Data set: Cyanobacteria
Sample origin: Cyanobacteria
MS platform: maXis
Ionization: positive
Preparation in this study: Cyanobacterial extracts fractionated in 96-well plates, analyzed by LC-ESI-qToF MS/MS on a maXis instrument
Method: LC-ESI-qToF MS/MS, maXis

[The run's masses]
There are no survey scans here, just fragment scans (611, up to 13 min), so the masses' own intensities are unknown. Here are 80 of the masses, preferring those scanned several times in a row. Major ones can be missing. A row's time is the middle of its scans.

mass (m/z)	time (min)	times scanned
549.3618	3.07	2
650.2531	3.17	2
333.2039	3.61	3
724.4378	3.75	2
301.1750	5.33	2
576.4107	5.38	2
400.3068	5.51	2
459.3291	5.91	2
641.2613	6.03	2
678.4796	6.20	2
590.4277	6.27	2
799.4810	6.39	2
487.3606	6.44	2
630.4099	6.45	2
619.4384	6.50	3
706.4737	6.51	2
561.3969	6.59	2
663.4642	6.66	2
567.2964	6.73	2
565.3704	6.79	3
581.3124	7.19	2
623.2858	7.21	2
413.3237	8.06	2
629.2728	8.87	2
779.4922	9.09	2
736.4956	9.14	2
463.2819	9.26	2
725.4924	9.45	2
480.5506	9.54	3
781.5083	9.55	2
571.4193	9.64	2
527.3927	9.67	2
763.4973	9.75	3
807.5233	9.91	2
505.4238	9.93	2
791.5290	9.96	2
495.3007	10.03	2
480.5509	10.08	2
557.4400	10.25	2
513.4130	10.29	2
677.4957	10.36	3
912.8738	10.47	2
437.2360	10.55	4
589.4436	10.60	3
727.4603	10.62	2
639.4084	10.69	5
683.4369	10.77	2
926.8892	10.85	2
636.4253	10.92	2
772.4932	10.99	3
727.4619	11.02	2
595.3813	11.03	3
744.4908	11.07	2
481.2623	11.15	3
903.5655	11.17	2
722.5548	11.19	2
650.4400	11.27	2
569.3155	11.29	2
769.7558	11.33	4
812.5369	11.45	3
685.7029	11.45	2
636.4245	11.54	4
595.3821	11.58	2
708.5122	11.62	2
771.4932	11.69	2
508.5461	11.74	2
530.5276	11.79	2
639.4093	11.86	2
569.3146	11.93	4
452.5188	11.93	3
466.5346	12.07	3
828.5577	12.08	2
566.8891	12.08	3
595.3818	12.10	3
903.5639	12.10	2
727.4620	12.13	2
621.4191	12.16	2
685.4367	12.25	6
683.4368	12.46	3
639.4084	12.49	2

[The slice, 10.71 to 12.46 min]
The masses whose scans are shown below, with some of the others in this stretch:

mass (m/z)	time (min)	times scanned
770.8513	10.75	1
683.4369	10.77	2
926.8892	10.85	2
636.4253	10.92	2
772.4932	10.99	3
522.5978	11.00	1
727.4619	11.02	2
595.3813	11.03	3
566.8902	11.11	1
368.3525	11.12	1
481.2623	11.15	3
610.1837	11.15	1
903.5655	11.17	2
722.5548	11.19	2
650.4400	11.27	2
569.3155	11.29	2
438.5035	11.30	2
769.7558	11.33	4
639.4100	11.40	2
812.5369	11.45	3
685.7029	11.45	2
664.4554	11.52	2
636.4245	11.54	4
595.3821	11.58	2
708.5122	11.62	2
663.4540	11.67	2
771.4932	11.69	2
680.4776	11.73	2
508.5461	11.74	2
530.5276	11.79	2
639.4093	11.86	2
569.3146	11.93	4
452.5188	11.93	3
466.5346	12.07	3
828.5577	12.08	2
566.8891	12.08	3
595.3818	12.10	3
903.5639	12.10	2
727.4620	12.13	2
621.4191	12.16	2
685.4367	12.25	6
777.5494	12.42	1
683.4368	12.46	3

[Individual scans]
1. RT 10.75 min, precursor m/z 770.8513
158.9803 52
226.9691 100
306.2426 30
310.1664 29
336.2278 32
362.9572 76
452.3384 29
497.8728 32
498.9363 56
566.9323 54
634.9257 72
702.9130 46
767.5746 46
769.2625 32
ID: Likely salt cluster ion. This scan alone may not settle the call.

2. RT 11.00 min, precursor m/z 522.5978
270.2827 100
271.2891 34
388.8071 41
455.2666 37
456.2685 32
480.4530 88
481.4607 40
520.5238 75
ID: Tentative composition C36H76N+.

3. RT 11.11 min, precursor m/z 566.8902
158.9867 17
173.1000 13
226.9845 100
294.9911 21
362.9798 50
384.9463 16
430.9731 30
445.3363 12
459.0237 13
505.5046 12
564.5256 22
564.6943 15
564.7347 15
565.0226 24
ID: Likely salt cluster ion. This scan alone may not settle the call.

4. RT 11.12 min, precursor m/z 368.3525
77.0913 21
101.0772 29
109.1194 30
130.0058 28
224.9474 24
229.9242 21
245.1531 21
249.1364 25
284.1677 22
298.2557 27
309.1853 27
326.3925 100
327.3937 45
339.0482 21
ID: Tentative composition C23H46NO2+. This scan alone may not settle the call.

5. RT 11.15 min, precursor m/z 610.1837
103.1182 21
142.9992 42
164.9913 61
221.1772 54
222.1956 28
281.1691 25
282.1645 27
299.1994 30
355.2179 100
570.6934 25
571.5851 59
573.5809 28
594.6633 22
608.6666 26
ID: Tentative composition C27H32NO15+. This scan alone may not settle the call.

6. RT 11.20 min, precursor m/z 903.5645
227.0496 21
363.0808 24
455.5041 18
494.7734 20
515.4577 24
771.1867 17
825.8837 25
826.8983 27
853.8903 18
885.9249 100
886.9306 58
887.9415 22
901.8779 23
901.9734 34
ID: Tentative composition C55H75N4O7+. This scan alone may not settle the call. Much of the strong signal is not assigned to this ion.

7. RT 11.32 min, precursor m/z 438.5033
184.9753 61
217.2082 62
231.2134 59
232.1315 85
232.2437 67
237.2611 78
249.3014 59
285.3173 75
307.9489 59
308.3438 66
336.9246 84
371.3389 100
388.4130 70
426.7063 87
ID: Tentative composition C30H64N+. This scan alone may not settle the call.

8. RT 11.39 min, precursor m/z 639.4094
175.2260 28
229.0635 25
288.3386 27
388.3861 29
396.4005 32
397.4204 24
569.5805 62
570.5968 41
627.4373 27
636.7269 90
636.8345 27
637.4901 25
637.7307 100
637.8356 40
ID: Tentative composition C33H60NaO10+. This scan alone may not settle the call.

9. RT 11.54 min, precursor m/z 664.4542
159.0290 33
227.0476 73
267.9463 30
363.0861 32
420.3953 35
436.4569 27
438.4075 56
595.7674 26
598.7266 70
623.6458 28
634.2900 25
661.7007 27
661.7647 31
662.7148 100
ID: Tentative composition C42H64O4P+. The selected precursor is its M+1 isotope peak.

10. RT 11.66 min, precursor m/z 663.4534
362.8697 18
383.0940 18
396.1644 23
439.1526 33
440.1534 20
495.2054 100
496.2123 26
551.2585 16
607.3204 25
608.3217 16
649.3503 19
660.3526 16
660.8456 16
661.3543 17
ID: Tentative composition C42H64O4P+. This scan alone may not settle the call. Much of the strong signal is not assigned to this ion.

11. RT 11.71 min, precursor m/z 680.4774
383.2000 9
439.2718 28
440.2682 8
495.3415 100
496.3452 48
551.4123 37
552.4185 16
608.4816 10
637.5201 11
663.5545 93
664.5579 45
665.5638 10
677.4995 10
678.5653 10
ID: Tentative composition C42H67NO4P+. This scan alone may not settle the call.

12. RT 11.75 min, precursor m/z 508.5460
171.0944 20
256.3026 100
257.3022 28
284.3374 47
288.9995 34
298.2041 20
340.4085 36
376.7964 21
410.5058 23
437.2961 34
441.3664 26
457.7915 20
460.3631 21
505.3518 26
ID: Tentative composition C34H70NO+. Much of the strong signal is not assigned to this ion.

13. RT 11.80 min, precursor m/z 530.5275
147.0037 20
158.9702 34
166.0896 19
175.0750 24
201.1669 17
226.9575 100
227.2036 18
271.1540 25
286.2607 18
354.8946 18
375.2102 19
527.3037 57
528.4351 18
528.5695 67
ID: Tentative composition C34H69NNaO+. This ion alone may not settle the call.

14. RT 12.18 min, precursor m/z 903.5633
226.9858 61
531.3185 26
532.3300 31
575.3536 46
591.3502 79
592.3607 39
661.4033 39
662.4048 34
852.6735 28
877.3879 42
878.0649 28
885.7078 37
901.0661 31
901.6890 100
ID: Tentative composition C55H75N4O7+. This scan alone may not settle the call.

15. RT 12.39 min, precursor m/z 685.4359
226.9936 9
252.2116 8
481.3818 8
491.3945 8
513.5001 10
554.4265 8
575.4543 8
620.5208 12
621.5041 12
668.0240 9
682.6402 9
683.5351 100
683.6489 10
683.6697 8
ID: The ion is C42H63NaO4P+. This ion alone may not settle the call. Much of the strong signal is not assigned to this ion.

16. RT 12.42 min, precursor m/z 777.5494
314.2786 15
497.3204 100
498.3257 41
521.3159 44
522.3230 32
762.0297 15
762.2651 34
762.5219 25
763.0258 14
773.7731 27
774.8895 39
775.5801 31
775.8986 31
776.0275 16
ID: Tentative composition C43H79NaO8P+. This ion alone may not settle the call.

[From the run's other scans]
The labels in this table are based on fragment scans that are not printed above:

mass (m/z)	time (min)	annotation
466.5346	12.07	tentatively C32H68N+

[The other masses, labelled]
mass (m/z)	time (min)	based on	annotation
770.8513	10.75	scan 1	probably a salt cluster ion
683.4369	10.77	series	likely an ethoxylated polymer, one of a series with steps of C2H4O
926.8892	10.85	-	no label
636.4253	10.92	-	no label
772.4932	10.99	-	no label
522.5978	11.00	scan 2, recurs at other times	tentatively C36H76N+ (perhaps background, or a peak's tail)
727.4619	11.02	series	likely an ethoxylated polymer, one of a series with steps of C2H4O
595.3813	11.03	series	likely an ethoxylated polymer, one of a series with steps of C2H4O
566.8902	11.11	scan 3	probably a salt cluster ion
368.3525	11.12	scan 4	tentatively C23H46NO2+
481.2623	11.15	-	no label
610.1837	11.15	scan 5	tentatively C27H32NO15+
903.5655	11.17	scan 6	tentatively C55H75N4O7+ (the spectrum may be mixed)
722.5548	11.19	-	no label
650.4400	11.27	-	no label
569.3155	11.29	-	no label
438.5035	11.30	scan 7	tentatively C30H64N+
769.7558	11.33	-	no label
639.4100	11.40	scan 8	tentatively C33H60NaO10+, in a PEG-type series, so probably a contaminant
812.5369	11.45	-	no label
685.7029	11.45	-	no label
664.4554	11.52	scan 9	perhaps an isotope peak of C42H64O4P+
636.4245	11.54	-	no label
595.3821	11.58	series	likely an ethoxylated polymer, one of a series with steps of C2H4O
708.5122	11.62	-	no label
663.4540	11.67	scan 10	tentatively C42H64O4P+ (the spectrum may be mixed)
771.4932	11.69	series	likely an ethoxylated polymer, one of a series with steps of C2H4O
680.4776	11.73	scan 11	tentatively C42H67NO4P+
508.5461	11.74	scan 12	tentatively C34H70NO+ (the spectrum may be mixed)
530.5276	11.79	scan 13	tentatively C34H69NNaO+
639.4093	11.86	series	likely an ethoxylated polymer, one of a series with steps of C2H4O
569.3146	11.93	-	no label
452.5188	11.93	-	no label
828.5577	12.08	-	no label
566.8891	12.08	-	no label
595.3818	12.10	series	likely an ethoxylated polymer, one of a series with steps of C2H4O
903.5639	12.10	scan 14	tentatively C55H75N4O7+
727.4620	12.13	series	likely an ethoxylated polymer, one of a series with steps of C2H4O
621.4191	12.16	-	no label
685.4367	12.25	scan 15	probably C42H63NaO4P+ (the spectrum may be mixed)
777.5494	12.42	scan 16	tentatively C43H79NaO8P+
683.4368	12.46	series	likely an ethoxylated polymer, one of a series with steps of C2H4O